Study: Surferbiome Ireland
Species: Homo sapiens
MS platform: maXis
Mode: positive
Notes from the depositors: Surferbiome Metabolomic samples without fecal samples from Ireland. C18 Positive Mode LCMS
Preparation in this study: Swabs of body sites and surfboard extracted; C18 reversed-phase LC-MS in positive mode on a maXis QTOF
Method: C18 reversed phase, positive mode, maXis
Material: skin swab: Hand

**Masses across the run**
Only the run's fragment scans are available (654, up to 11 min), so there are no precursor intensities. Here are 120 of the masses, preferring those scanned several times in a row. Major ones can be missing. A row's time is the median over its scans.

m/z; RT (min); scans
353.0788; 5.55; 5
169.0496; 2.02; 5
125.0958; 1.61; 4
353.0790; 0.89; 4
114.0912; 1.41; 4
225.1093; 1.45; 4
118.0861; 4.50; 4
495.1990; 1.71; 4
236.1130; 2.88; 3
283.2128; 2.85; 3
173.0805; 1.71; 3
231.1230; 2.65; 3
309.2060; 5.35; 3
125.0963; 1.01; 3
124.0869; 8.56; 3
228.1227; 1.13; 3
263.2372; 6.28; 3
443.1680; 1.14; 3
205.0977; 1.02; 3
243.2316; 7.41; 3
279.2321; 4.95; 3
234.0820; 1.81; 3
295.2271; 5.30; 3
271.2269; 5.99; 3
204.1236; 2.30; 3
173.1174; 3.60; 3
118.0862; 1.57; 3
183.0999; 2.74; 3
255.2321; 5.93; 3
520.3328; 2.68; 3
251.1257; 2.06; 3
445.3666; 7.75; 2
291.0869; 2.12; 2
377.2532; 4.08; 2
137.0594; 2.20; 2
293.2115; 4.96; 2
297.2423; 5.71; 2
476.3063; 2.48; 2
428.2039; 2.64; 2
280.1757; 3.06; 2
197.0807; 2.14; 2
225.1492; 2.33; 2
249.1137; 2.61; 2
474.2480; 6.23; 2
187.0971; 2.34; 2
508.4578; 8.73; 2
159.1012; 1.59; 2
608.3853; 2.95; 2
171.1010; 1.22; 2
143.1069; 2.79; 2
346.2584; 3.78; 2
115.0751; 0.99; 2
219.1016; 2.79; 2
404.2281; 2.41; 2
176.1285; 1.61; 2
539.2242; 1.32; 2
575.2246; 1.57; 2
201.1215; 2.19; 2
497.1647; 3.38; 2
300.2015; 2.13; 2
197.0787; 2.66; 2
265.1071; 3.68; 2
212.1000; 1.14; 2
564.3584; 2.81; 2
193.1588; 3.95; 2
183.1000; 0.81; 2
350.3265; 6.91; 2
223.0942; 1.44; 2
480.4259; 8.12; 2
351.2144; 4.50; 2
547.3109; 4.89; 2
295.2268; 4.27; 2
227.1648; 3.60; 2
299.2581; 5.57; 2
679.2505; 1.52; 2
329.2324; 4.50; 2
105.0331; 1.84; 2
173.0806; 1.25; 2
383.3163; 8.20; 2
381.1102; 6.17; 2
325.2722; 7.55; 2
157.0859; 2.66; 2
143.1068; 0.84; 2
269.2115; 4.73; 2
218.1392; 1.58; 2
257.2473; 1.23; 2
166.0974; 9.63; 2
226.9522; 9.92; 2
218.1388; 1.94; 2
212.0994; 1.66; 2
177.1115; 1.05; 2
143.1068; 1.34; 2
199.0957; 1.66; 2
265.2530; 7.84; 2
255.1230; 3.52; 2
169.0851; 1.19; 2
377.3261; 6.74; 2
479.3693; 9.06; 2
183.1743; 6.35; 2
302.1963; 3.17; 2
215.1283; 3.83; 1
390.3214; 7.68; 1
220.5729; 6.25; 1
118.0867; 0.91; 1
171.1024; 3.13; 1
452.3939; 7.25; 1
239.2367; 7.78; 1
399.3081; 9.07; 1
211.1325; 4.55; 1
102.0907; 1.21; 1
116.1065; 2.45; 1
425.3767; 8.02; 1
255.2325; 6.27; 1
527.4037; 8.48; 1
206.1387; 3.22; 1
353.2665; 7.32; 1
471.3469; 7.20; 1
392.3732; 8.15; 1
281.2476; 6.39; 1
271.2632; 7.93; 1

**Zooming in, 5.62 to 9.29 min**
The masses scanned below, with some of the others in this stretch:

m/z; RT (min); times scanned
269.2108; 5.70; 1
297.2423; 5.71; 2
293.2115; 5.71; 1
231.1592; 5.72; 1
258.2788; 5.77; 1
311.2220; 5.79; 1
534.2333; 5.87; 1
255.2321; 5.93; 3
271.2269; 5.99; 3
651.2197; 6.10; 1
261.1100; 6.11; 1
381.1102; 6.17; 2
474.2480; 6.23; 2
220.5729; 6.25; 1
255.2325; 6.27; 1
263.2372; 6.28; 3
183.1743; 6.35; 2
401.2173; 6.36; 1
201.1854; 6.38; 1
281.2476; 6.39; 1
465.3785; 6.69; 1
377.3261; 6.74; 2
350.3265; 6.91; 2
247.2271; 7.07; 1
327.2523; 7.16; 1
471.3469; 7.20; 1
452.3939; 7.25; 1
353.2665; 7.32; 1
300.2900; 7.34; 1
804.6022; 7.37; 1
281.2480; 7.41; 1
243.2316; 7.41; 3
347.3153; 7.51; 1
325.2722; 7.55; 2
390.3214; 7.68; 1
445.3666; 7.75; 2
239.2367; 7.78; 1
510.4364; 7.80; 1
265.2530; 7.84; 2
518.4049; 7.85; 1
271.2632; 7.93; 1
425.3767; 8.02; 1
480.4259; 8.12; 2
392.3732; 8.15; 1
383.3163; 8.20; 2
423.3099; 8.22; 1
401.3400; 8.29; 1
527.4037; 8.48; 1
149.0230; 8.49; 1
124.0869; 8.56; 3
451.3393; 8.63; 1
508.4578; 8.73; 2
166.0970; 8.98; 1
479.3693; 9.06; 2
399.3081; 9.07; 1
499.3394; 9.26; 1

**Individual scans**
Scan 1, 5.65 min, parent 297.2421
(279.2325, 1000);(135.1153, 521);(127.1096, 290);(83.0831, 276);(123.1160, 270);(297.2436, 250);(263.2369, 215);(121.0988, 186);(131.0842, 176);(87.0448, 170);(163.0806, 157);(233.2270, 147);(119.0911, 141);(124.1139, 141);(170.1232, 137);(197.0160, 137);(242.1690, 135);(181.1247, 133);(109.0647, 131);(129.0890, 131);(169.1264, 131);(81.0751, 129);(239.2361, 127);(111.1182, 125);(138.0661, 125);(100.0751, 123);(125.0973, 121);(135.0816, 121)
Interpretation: Composition C18H33O3+; not identified further. Much of the strong signal is not assigned to this ion.

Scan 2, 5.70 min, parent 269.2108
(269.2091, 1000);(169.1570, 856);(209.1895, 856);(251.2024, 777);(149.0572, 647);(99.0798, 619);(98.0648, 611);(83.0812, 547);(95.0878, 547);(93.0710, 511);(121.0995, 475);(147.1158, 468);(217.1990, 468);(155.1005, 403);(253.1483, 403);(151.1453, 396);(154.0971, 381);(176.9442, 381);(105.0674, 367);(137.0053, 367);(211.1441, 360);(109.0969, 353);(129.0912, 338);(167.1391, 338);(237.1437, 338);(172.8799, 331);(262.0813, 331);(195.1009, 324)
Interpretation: Tentative composition C16H29O3+. Much of the strong signal is not assigned to this ion.

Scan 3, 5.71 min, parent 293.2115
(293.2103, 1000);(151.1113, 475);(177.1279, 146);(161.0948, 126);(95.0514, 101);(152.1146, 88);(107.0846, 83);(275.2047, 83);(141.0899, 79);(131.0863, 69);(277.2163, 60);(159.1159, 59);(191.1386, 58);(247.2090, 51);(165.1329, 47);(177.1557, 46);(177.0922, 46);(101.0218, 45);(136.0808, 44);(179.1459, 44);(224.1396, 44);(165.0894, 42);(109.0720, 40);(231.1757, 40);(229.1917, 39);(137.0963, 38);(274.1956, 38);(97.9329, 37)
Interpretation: Composition C18H29O3+; not identified further. Estimated probability 0.98.
Peaks:
  107.0846: C8H11+
  131.0863: C10H11+
  137.0963: C9H13O+
  151.1113: C10H15O+
  159.1159: C12H15+
  177.1279: C12H17O+
  231.1757: C16H23O+ loss of C2H6O2
  293.2103: precursor
Structure candidates for C18H28O3 [M+H]+, most likely first:
  Mueggelone, CCC=CCC1OC1C=CC1CCCCCCCC(=O)O1 14%
  12,13(S)-EOTrE, CCC=CCC1OC1=CC=CCCCCCCCC(=O)O 4%
  none of these 82%

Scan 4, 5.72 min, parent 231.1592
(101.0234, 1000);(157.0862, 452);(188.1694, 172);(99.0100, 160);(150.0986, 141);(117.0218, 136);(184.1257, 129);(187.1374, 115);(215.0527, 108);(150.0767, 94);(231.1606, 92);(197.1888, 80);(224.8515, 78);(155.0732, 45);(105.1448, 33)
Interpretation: Ion C12H23O4+, likely [M+H]+ of C12H22O4; structure open. Estimated probability 0.90.
Peaks:
  101.0234: C4H5O3+
  157.0862: C8H13O3+ loss of C4H10O
  231.1606: precursor
Structure candidates for C12H22O4 [M+H]+, most likely first:
  Dibutyl succinate, CCCCOC(=O)CCC(=O)OCCCC 45%
  4-octoxy-4-oxobutanoic acid, CCCCCCCCOC(=O)CCC(=O)O 3%
  none of these 52%

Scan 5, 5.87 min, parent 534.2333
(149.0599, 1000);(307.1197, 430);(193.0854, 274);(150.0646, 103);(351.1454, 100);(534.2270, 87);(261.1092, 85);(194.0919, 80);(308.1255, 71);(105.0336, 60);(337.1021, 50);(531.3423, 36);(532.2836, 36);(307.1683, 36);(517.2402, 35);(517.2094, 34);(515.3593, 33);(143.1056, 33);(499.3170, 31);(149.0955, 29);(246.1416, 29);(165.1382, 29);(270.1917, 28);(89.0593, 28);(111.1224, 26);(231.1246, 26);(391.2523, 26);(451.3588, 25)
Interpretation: Composition C27H36NO10+; not identified further. Estimated probability 0.98. Likely class: Benzene and substituted derivatives.
Peaks:
  105.0336: C7H5O+
  149.0599: C9H9O2+
  193.0854: C11H13O3+
  307.1197: C19H17NO3+•
  351.1454: C18H23O7+
  534.2270: precursor

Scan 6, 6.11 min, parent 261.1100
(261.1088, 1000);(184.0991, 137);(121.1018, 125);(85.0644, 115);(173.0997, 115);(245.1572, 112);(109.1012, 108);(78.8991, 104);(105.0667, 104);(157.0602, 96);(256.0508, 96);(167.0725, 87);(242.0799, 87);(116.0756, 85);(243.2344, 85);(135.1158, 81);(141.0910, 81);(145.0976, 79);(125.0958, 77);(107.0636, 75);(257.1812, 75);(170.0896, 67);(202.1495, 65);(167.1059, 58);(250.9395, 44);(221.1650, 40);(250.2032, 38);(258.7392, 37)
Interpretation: Tentative composition C13H18NaO4+.

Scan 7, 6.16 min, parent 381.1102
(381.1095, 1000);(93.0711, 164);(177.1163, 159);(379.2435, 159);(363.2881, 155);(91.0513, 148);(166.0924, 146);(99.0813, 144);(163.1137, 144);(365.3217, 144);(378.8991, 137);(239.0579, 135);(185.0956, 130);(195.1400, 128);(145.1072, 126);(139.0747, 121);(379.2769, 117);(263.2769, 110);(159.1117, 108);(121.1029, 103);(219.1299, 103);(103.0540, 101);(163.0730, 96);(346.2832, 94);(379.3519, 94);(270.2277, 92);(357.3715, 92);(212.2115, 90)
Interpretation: By mass alone: 103.0540 C8H7+, 99.0813 C6H11O+.

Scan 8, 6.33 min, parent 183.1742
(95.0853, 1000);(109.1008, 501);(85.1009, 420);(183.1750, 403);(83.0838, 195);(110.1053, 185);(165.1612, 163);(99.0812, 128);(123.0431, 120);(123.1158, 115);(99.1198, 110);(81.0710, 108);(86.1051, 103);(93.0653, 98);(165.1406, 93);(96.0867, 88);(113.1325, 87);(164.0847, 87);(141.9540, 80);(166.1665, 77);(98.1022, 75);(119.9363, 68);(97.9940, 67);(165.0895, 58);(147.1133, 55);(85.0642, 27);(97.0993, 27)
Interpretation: Ion C12H23O+, likely [M+H]+ of C12H22O; structure open. This scan alone may not settle the call. Estimated probability 0.88.
Peaks:
  85.1009: C6H13+ loss of C6H10O
  95.0853: C7H11+ loss of C5H12O
  99.0812: C6H11O+ loss of C6H12
  109.1008: C8H13+ loss of C4H10O
  113.1325: C8H17+ loss of C4H6O
  183.1750: precursor
Structure candidates for C12H22O [M+H]+, most likely first:
  Geosmin, CC1CCCC2(C)CCCCC12O 5%
  none of these 95%

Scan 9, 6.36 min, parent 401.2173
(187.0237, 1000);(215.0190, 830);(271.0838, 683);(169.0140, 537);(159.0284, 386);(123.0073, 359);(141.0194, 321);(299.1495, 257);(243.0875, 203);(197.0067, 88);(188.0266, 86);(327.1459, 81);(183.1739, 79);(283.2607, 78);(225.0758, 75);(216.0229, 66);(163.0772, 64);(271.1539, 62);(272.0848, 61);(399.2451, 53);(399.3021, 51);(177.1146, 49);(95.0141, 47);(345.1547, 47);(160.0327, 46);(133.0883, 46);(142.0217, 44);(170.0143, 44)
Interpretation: Ion C20H33O8+, likely [M+H]+ of C20H32O8; structure open. Estimated probability 0.95. Likely class: Carboxylic acids and derivatives.
Peaks:
  159.0284: C6H7O5+
  169.0140: C7H5O5+
  183.1739: C12H23O+
  187.0237: C7H7O6+
  215.0190: C8H7O7+
  225.0758: C11H13O5+
  243.0875: C11H15O6+
  271.1539: C14H23O5+
  299.1495: C15H23O6+
  327.1459: C16H23O7+ loss of C4H10O
  345.1547: C16H25O8+ loss of C4H8

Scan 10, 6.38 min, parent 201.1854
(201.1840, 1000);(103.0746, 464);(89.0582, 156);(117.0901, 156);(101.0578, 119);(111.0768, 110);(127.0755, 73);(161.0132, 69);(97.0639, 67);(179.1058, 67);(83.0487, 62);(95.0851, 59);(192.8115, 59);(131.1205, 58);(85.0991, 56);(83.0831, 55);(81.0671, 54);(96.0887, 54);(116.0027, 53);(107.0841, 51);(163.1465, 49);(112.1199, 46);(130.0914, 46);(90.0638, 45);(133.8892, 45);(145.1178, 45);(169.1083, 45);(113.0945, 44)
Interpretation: Composition C12H25O2+; not identified further.

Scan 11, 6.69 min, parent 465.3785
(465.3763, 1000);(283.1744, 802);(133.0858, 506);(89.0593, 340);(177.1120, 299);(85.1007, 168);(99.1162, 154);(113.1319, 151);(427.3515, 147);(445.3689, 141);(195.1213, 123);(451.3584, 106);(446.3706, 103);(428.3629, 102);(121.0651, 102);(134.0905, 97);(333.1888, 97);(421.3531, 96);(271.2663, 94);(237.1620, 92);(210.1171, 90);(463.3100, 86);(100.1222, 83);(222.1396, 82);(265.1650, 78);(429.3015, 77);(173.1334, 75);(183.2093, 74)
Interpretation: Ion C25H53O7+, likely [M+H]+ of C25H52O7; structure open. Estimated probability 0.91.
Peaks:
  85.1007: C6H13+
  99.1162: C7H15+
  113.1319: C8H17+
  121.0651: C8H9O+
  173.1334: C13H17+
  265.1650: C12H25O6+
  283.1744: C12H27O7+
  421.3531: C23H49O6+ loss of C2H4O
  465.3763: precursor
Structure candidates for C25H52O7 [M+H]+, most likely first:
  CCCCCCCCCCCCCOCCOCCOCCOCCOCCOCCO 33%
  CC(C)CCCCCCCCCCOCCOCCOCCOCCOCCOCCO 13%
  none of these 54%

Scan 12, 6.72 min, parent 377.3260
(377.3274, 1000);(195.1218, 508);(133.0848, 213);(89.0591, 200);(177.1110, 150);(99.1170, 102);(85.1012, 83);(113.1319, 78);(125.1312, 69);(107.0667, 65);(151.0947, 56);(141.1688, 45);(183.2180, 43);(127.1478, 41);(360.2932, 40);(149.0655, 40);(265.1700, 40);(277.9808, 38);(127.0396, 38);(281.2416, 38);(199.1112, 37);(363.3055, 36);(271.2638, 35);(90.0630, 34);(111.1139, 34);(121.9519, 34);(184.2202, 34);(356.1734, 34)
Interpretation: Ion C21H45O5+, likely [M+H]+ of C21H44O5; structure open. Estimated probability 0.94. Likely class: Organooxygen compounds.
Peaks:
  85.1012: C6H13+
  99.1170: C7H15+
  113.1319: C8H17+
  127.1478: C9H19+
  195.1218: C8H19O5+
  271.2638: C17H35O2+
  377.3274: precursor
Structure candidates for C21H44O5 [M+H]+, most likely first:
  2-[2-[2-(2-tridecoxyethoxy)ethoxy]ethoxy]ethanol, CCCCCCCCCCCCCOCCOCCOCCOCCO 43%
  2-[2-[2-[2-(11-methyldodecoxy)ethoxy]ethoxy]ethoxy]ethanol, CC(C)CCCCCCCCCCOCCOCCOCCOCCO 5%
  none of these 52%

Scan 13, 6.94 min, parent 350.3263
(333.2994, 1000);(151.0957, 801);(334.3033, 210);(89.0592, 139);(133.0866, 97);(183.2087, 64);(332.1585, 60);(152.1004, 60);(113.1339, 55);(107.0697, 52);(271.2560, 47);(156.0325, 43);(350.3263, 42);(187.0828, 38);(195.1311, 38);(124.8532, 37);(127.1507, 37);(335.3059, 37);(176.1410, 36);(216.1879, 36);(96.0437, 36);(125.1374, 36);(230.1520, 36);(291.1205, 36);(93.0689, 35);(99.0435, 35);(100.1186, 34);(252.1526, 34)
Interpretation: Ion C19H44NO4+, likely [M+NH4]+ of C19H40O4; structure open. Estimated probability 0.95. Likely class: Organooxygen compounds.
Peaks:
  107.0697: C4H11O3+
  151.0957: C6H15O4+
  333.2994: C19H41O4+ loss of NH3
  350.3263: precursor
Structure candidates for C19H40O4 [M+NH4]+, most likely first:
  2-[2-(2-tridecoxyethoxy)ethoxy]ethanol, CCCCCCCCCCCCCOCCOCCOCCO 50%
  2-[2-[2-(11-methyldodecoxy)ethoxy]ethoxy]ethanol, CC(C)CCCCCCCCCCOCCOCCOCCO 8%
  none of these 42%

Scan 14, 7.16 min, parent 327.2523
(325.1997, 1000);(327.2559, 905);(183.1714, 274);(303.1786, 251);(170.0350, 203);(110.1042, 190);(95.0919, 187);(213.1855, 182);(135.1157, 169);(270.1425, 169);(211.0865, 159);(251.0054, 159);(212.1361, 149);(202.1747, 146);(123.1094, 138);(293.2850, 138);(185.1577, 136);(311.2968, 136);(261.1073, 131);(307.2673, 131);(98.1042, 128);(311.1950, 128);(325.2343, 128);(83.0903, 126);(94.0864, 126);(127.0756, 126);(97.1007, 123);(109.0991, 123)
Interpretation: By mass alone: 97.1007 C7H13+.

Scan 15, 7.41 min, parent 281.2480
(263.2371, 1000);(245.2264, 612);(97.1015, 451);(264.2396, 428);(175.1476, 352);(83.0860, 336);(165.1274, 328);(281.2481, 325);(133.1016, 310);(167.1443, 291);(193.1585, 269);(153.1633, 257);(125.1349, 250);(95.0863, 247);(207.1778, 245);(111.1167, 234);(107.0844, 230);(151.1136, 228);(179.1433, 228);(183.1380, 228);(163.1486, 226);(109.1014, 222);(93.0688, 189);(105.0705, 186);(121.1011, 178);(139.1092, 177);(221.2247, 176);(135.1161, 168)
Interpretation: Composition C18H33O2+; not identified further. Estimated probability 1.00. Likely class: Fatty Acyls.
Peaks:
  83.0860: C6H11+
  95.0863: C7H11+
  97.1015: C7H13+
  105.0705: C8H9+
  109.1014: C8H13+
  111.1167: C8H15+
  121.1011: C9H13+
  133.1016: C10H13+
  135.1161: C10H15+
  153.1633: C11H21+
  163.1486: C12H19+
  165.1274: C11H17O+
  179.1433: C12H19O+
  183.1380: C11H19O2+ loss of C7H14
  193.1585: C13H21O+ loss of C5H12O
  245.2264: C18H29+ loss of 2 H2O
  263.2371: C18H31O+ loss of H2O
  281.2481: precursor

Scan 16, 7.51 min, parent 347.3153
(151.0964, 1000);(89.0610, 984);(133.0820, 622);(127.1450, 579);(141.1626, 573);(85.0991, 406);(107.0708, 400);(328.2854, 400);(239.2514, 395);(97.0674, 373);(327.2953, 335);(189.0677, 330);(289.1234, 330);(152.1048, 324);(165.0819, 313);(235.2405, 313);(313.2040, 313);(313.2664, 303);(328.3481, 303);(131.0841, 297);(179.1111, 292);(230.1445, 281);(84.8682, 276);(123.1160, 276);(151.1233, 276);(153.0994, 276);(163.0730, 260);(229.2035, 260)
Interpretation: Tentative composition C20H43O4+. This scan alone may not settle the call. Much of the strong signal is not assigned to this ion.

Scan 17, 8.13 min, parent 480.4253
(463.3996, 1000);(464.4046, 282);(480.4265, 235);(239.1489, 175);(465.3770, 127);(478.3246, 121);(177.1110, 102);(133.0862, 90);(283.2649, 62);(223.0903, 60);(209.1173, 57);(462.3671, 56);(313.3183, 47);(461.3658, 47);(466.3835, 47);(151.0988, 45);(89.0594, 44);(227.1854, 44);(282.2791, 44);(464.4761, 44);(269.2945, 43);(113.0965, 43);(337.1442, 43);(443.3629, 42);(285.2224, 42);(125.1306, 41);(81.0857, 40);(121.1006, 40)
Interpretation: Ion C26H58NO6+, likely [M+NH4]+ of C26H54O6; structure open. Estimated probability 0.90. Likely class: Organooxygen compounds. This scan alone may not settle the call.
Peaks:
  113.0965: C7H13O+
  121.1006: C9H13+
  239.1489: C10H23O6+
  463.3996: C26H55O6+ loss of NH3
  480.4265: precursor
Structure candidates for C26H54O6 [M+NH4]+, most likely first:
  2-[2-[2-[2-(2-hexadecoxyethoxy)ethoxy]ethoxy]ethoxy]ethanol, CCCCCCCCCCCCCCCCOCCOCCOCCOCCOCCO 42%
  none of these 58%

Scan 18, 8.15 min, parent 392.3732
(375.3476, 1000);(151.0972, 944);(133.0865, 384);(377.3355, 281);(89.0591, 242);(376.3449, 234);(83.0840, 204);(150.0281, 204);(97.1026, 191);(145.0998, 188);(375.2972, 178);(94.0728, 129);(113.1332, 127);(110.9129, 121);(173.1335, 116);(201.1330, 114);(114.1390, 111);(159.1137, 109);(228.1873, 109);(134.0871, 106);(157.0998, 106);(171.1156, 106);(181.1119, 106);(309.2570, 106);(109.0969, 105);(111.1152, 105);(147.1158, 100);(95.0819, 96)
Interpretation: Tentative composition C22H50NO4+. This scan alone may not settle the call.

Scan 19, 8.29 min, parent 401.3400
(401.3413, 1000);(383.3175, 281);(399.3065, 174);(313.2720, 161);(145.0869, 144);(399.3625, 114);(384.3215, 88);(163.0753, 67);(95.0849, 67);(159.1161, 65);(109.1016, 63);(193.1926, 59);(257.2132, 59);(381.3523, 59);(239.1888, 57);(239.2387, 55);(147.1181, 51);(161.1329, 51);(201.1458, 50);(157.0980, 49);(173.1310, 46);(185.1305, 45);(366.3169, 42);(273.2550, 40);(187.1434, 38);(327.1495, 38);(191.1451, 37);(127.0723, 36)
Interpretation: Tentative composition C27H45O2+. This scan alone may not settle the call.

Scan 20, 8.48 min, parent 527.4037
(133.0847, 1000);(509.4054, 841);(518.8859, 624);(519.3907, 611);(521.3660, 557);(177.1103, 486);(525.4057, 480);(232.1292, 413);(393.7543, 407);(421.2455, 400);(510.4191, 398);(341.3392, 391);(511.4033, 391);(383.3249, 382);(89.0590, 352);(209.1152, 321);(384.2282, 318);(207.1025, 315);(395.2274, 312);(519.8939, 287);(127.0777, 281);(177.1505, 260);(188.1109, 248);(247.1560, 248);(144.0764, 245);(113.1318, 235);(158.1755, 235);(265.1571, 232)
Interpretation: By mass alone: 144.0764 C5H10N3O2+, 113.1318 C8H17+, 89.0590 C4H9O2+. Often a marker: 89.0590 (polyethylene glycol unit); isomers are possible.

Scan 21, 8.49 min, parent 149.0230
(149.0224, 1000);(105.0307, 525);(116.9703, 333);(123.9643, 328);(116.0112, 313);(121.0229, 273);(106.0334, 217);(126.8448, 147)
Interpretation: Tentative composition C8H5O3+. This scan alone may not settle the call.

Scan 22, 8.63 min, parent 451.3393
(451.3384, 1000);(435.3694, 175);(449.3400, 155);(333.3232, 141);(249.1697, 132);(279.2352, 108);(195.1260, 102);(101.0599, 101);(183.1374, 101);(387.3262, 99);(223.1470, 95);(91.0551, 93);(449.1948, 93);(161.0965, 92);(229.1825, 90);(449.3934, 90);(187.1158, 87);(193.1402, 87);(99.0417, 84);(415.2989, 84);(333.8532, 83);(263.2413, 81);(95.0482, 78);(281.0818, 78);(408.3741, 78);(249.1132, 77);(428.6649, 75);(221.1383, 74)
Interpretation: Tentative composition C25H48NaO5+. This ion alone may not settle the call.

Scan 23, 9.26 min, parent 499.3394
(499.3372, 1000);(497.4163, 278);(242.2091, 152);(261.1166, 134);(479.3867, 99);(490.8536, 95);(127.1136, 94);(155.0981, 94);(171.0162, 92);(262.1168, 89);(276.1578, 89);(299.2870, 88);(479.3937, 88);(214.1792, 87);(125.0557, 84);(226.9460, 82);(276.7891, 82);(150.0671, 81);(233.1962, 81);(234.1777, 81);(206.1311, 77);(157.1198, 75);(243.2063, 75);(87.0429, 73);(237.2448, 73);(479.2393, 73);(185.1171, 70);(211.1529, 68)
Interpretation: Tentative composition C29H48NaO5+. This ion alone may not settle the call.

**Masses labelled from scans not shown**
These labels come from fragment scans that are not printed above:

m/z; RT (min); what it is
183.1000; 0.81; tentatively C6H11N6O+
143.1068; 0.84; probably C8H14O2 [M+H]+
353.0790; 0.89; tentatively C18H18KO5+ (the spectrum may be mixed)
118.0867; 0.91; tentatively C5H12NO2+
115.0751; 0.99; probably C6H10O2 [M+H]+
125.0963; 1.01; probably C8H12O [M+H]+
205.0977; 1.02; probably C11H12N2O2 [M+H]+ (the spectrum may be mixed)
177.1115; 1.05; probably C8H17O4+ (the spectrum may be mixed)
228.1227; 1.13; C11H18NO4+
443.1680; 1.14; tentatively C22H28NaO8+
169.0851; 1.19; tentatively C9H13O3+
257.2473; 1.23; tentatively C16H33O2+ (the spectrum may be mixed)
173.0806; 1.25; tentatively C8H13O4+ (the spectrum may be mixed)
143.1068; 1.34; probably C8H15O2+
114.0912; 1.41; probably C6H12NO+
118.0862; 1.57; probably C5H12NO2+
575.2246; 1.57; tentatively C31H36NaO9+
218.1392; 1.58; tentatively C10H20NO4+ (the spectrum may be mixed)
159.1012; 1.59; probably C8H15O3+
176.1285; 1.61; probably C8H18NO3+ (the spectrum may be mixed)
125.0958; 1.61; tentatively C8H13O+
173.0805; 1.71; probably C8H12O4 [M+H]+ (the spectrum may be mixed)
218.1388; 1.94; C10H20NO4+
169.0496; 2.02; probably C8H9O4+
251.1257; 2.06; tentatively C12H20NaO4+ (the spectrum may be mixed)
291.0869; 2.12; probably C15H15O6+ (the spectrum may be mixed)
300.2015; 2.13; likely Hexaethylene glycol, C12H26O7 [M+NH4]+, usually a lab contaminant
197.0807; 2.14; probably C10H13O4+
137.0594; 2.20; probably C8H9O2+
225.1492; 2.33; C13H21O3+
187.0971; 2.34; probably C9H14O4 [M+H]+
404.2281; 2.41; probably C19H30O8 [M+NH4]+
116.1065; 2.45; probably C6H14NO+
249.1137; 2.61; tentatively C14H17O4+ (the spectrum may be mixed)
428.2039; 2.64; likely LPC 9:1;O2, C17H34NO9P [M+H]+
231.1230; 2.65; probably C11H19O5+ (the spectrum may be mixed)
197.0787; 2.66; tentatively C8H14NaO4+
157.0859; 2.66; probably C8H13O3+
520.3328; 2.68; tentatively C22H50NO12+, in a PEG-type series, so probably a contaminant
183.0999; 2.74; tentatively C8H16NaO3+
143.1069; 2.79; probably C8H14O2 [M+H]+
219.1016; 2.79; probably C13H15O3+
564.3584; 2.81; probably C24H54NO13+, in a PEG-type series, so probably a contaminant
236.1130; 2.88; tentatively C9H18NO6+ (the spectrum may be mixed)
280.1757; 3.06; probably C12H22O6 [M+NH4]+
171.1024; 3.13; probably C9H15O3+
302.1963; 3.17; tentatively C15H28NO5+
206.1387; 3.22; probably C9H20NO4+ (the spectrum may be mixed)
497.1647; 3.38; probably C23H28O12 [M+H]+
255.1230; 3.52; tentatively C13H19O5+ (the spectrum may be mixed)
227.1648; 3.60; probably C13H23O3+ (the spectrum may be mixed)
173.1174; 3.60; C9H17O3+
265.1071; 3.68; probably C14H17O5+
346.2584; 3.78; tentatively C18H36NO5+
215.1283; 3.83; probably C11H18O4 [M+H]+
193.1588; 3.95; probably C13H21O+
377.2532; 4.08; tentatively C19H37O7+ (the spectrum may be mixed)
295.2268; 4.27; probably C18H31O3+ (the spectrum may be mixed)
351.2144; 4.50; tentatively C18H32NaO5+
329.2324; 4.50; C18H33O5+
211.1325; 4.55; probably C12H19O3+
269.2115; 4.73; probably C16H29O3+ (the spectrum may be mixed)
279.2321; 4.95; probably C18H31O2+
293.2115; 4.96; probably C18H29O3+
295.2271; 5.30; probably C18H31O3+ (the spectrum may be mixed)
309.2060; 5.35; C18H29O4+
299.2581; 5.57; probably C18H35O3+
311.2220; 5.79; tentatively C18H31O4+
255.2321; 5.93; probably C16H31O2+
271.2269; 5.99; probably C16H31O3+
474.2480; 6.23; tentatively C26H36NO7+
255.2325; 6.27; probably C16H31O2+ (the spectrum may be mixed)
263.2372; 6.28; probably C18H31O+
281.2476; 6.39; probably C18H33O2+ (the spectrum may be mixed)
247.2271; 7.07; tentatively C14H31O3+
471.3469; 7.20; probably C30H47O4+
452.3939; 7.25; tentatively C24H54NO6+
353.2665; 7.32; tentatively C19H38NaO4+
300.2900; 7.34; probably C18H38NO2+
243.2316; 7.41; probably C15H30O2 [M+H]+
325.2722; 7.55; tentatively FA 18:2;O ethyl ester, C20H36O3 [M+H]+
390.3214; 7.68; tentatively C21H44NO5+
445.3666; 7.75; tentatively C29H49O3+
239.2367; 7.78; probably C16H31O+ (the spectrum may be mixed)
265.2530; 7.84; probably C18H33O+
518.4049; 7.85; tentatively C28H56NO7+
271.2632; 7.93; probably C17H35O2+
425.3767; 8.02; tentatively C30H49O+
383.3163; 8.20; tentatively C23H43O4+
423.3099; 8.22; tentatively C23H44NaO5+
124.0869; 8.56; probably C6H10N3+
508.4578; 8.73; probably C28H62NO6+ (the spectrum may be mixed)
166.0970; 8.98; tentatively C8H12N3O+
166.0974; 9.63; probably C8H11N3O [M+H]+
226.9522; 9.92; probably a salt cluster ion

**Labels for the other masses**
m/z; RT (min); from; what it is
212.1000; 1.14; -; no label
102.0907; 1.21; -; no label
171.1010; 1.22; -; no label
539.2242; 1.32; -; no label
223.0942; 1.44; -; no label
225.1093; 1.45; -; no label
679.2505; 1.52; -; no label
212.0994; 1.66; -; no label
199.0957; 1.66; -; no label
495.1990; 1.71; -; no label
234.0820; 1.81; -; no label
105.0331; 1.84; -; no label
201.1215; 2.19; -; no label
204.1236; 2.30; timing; probably [M+NH4]+ of the molecule that gives 187.0971 (C9H14O4)
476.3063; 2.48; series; probably a PEG-type polymer or detergent, in a series 44.026 Da apart in neutral mass
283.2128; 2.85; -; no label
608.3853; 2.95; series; probably a PEG-type polymer or detergent, in a series 44.026 Da apart in neutral mass
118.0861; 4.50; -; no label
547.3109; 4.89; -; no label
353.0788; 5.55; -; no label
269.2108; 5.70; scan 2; tentatively C16H29O3+ (the spectrum may be mixed)
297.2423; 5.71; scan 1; probably C18H33O3+ (the spectrum may be mixed)
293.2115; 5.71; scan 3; C18H29O3+
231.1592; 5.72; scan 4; probably C12H22O4 [M+H]+
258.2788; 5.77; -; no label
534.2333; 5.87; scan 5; C27H36NO10+
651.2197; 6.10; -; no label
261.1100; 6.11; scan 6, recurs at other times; tentatively C13H18NaO4+ (perhaps background, or a peak's tail)
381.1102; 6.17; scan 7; no label
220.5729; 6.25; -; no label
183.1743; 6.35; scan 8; probably C12H22O [M+H]+
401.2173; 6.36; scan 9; probably C20H32O8 [M+H]+
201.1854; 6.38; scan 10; probably C12H25O2+
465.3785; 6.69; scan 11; probably C25H52O7 [M+H]+
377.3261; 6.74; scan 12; probably C21H44O5 [M+H]+
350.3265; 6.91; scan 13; probably C19H40O4 [M+NH4]+
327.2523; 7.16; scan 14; no label
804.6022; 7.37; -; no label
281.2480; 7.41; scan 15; C18H33O2+
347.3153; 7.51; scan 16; tentatively C20H43O4+ (the spectrum may be mixed)
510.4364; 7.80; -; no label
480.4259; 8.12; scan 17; probably C26H54O6 [M+NH4]+
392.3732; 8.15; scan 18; tentatively C22H50NO4+
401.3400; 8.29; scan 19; tentatively C27H45O2+
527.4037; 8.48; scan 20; no label
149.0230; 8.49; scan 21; tentatively C8H5O3+
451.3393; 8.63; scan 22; tentatively C25H48NaO5+
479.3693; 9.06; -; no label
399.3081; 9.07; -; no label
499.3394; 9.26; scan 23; tentatively C29H48NaO5+

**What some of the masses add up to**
- At 2.34 min, 2 masses probably come from one molecule, C9H14O4: 187.0971 [M+H]+ and 204.1236 [M+NH4]+.